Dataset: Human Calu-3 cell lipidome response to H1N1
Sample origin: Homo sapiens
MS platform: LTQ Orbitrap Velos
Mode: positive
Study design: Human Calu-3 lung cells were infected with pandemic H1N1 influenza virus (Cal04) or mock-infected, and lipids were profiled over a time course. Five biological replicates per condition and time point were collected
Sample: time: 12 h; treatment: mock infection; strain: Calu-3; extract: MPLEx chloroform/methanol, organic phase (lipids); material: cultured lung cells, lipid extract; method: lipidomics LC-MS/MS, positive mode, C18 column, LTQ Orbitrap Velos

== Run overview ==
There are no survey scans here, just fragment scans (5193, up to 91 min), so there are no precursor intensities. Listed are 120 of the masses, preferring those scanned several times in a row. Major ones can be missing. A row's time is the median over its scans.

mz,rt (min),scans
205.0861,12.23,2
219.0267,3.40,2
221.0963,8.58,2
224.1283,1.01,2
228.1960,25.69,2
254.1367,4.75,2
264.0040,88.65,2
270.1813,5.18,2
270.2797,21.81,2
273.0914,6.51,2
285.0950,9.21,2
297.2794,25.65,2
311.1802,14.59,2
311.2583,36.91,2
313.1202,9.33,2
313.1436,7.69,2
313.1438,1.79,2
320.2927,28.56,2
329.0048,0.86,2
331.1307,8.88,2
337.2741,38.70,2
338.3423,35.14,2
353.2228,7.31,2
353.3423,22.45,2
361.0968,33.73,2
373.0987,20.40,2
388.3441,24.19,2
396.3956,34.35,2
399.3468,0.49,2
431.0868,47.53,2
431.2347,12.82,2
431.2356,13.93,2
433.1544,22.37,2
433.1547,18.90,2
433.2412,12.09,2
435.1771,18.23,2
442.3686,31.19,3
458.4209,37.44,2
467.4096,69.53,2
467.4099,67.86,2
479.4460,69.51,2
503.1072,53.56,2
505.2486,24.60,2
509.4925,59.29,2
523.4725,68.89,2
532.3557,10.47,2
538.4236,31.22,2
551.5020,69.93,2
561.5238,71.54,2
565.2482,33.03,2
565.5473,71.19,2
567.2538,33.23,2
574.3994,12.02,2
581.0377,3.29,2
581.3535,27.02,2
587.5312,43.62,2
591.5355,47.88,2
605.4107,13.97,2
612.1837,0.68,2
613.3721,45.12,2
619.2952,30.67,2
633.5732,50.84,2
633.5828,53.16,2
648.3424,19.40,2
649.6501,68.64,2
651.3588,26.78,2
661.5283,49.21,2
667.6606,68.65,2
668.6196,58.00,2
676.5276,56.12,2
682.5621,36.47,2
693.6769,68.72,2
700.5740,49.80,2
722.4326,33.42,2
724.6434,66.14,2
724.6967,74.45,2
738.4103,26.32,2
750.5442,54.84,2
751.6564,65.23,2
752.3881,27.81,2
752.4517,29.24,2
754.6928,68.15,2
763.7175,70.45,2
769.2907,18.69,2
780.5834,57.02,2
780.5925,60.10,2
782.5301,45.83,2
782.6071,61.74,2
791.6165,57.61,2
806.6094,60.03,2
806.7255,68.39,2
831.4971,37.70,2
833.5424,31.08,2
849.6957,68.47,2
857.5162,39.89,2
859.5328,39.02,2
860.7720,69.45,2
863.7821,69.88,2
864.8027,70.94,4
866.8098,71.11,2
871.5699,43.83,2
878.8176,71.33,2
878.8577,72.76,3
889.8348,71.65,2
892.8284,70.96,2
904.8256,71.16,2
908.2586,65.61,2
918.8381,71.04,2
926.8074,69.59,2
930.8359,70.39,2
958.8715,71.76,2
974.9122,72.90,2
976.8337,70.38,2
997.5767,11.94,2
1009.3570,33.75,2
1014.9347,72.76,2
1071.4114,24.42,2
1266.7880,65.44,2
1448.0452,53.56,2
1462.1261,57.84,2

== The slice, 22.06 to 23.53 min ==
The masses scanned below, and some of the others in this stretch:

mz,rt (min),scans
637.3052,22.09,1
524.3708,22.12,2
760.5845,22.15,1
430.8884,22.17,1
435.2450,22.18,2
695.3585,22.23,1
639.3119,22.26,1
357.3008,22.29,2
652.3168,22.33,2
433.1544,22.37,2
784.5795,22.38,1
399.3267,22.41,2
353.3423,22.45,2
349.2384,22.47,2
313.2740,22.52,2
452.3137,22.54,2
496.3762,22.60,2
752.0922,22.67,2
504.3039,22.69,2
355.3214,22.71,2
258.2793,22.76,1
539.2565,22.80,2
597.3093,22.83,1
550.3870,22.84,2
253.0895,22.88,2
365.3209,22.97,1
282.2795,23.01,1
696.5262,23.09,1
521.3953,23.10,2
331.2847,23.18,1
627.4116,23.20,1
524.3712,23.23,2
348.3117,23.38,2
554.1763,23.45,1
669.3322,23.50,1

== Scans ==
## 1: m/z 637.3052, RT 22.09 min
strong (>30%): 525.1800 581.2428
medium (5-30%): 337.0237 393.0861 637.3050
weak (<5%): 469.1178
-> Formula candidates: C27H50NaO15+, score 0.68. Top candidate: [M+Na]+ of C27H50O15. If C27H50NaO15+: peaks explained: 581.2428 C23H42NaO15+, 525.1800 C19H34NaO15+, 469.1178 C15H26NaO15+, 393.0861 C11H21O15+. Precursor loses C4H8 to 581.2428.

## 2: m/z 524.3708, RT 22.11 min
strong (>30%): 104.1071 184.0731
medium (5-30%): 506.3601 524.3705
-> Lipid: LPC 18:0 (C26H54NO7P, [M+H]+).
Peak assignments:
- 104.1071 C5H14NO+
- 184.0731 C5H15NO4P+
- 506.3601 C26H53NO6P+
- 524.3705 C26H55NO7P+ precursor

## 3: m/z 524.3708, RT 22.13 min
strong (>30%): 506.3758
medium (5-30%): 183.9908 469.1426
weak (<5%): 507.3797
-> Composition C26H55NO7P+; not identified further. Much of the strong signal is not assigned to this ion.

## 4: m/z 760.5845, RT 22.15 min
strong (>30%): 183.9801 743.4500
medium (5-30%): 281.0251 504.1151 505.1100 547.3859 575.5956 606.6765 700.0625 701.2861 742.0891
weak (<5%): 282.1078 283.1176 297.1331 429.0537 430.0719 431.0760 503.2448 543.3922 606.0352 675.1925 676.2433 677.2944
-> A weak lead: PC 34:1, C42H82NO8P, [M+H]+. Estimated probability 0.58.

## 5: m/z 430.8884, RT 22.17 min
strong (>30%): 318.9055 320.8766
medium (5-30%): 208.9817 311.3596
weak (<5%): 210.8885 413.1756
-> Reads as inorganic or metal-containing ion. A better scan would help confirm this. Estimated probability 0.78.

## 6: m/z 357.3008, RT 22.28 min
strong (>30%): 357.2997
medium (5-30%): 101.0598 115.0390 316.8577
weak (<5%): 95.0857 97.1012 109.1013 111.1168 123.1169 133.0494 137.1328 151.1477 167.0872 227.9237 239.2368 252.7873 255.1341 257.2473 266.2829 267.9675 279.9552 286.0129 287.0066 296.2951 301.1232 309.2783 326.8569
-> Likely formula C21H40O4 ([M+H]+, ion C21H41O4+). A better scan would help confirm this. Estimated probability 0.87.
Peak assignments:
- 95.0857 C7H11+
- 97.1012 C7H13+
- 101.0598 C5H9O2+
- 109.1013 C8H13+
- 111.1168 C8H15+
- 115.0390 C5H7O3+
- 123.1169 C9H15+
- 133.0494 C5H9O4+
- 137.1328 C10H17+
- 151.1477 C11H19+
- 239.2368 C16H31O+
- 257.2473 C16H33O2+
- 309.2783 C20H37O2+
- 357.2997 C21H41O4+ precursor
Candidates for C21H40O4 [M+H]+, with the chance of each:
- 5-hexadecoxy-5-oxopentanoic acid, CCCCCCCCCCCCCCCCOC(=O)CCCC(=O)O 7%
- other 93%

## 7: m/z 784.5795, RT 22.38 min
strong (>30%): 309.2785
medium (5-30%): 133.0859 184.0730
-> Likely formula C40H78O13 ([M+NH4]+, ion C40H82NO13+). Estimated probability 0.83.
Peak assignments:
- 133.0859 C6H13O3+
- 309.2785 C20H37O2+
Candidates for C40H78O13 [M+NH4]+, with the chance of each:
- CCCCCCCCC=CCCCCCCCC(=O)OCCOCCOCCOCCOCCOCCOCCOCCOCCOCCOCCO (in silico) 18%
- other 82%

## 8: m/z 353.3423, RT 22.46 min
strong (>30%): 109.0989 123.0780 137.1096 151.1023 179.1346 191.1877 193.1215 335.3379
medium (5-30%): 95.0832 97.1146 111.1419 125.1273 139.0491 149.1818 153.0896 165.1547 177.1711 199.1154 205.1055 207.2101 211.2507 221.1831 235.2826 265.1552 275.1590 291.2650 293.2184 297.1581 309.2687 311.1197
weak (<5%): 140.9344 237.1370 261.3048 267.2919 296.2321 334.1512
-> Composition C23H45O2+; not identified further. A better scan would help confirm this.

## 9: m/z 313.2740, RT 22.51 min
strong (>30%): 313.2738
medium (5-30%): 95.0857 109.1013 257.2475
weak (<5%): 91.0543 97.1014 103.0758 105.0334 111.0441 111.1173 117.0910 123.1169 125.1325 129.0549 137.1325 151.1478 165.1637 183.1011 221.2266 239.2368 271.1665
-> Composition C19H37O3+; not identified further. Estimated probability 1.00. Likely class: Glycerolipids.
Peak assignments:
- 91.0543 C7H7+
- 95.0857 C7H11+
- 97.1014 C7H13+
- 103.0758 C5H11O2+
- 109.1013 C8H13+
- 111.0441 C6H7O2+
- 111.1173 C8H15+
- 117.0910 C6H13O2+
- 123.1169 C9H15+
- 125.1325 C9H17+
- 129.0549 C6H9O3+
- 137.1325 C10H17+
- 151.1478 C11H19+
- 165.1637 C12H21+
- 221.2266 C16H29+
- 239.2368 C16H31O+
- 257.2475 C16H33O2+
- 313.2738 C19H37O3+ precursor

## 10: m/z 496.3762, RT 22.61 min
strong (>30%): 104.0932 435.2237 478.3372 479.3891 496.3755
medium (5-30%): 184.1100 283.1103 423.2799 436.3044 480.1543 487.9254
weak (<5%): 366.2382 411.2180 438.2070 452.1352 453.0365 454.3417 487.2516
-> Composition C25H55NO6P+; not identified further. A better scan would help confirm this.

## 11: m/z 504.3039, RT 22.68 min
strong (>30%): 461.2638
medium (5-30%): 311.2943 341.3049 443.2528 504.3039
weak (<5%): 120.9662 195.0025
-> Lipid LPE 18:0 (C23H48NO7P, [M+Na]+), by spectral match.
Peak assignments:
- 195.0025 C3H9NaO6P+
- 341.3049 C21H41O3+
- 443.2528 C21H41NaO6P+
- 461.2638 C21H43NaO7P+
- 504.3039 C23H48NNaO7P+ precursor

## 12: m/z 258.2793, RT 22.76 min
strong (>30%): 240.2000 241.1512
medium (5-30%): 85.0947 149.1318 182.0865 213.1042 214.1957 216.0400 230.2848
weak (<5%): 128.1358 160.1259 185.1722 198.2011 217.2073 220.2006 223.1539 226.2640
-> Precursor loses CO to 230.2848.

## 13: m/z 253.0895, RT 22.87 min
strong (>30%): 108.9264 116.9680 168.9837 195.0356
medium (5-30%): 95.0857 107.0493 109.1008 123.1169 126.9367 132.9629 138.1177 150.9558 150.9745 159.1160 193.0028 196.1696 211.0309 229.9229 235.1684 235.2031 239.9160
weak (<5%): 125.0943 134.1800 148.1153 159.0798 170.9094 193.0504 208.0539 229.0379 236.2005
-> Fragments with one fitting formula: 123.1169 C9H15+, 109.1008 C8H13+, 107.0493 C7H7O+, 95.0857 C7H11+.

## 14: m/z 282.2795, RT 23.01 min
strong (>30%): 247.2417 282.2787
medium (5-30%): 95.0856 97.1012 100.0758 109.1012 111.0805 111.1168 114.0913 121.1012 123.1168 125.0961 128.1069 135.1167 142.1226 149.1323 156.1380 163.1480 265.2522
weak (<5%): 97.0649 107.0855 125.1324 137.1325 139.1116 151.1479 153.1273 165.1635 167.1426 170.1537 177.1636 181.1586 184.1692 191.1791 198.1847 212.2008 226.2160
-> C18H35NO, seen as [M+H]+: FA 18:1 amide.
Peak assignments:
- 95.0856 C7H11+
- 97.0649 C6H9O+
- 97.1012 C7H13+
- 100.0758 C5H10NO+
- 107.0855 C8H11+
- 109.1012 C8H13+
- 111.0805 C7H11O+
- 111.1168 C8H15+
- 114.0913 C6H12NO+
- 121.1012 C9H13+
- 123.1168 C9H15+
- 125.0961 C8H13O+
- 125.1324 C9H17+
- 128.1069 C7H14NO+
- 135.1167 C10H15+
- 137.1325 C10H17+
- 139.1116 C9H15O+
- 142.1226 C8H16NO+
- 149.1323 C11H17+
- 151.1479 C11H19+
- 153.1273 C10H17O+
- 156.1380 C9H18NO+
- 165.1635 C12H21+
- 167.1426 C11H19O+
- 170.1537 C10H20NO+
- 181.1586 C12H21O+
- 184.1692 C11H22NO+
- 198.1847 C12H24NO+
- 212.2008 C13H26NO+
- 226.2160 C14H28NO+
- 247.2417 C18H31+
- 265.2522 C18H33O+
- 282.2787 C18H36NO+ precursor

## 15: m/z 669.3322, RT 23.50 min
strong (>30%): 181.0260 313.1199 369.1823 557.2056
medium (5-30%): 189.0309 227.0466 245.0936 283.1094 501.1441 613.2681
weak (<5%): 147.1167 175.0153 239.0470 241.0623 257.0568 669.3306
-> Formula candidates: C41H46N2NaO5+, score 0.13. Precursor loses C4H8 to 613.2681.

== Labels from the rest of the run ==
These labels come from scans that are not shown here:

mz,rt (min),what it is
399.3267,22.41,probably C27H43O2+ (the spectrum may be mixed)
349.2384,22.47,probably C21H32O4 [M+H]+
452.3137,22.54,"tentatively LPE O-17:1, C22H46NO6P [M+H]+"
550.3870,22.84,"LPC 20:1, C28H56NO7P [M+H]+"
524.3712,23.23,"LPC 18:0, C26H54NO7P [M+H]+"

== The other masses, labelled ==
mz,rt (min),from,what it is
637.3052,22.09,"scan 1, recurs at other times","unknown (perhaps background, or a peak's tail)"
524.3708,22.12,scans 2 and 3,"LPC 18:0, C26H54NO7P [M+H]+"
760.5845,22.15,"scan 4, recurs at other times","tentatively PC 34:1, C42H82NO8P [M+H]+ (perhaps background, or a peak's tail)"
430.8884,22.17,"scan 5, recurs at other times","probably an inorganic or metal-containing ion (perhaps background, or a peak's tail)"
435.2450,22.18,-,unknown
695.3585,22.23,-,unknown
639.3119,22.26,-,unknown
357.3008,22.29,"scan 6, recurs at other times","probably C21H40O4 [M+H]+ (perhaps background, or a peak's tail)"
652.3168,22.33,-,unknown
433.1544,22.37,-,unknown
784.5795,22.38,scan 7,probably C40H78O13 [M+NH4]+
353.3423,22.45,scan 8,probably C23H45O2+
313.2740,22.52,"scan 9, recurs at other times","C19H37O3+ (perhaps background, or a peak's tail)"
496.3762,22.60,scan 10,probably C25H55NO6P+
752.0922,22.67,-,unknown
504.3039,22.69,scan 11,"putatively LPE 18:0, C23H48NO7P [M+Na]+"
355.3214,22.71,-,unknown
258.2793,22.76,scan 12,unknown
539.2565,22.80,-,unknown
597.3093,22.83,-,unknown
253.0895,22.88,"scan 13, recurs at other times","unknown (perhaps background, or a peak's tail)"
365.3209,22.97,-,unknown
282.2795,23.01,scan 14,"putatively FA 18:1 amide, C18H35NO [M+H]+, usually a lab contaminant"
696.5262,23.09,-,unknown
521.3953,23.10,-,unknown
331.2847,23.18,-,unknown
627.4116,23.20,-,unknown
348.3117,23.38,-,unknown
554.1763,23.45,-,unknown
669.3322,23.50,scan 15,unknown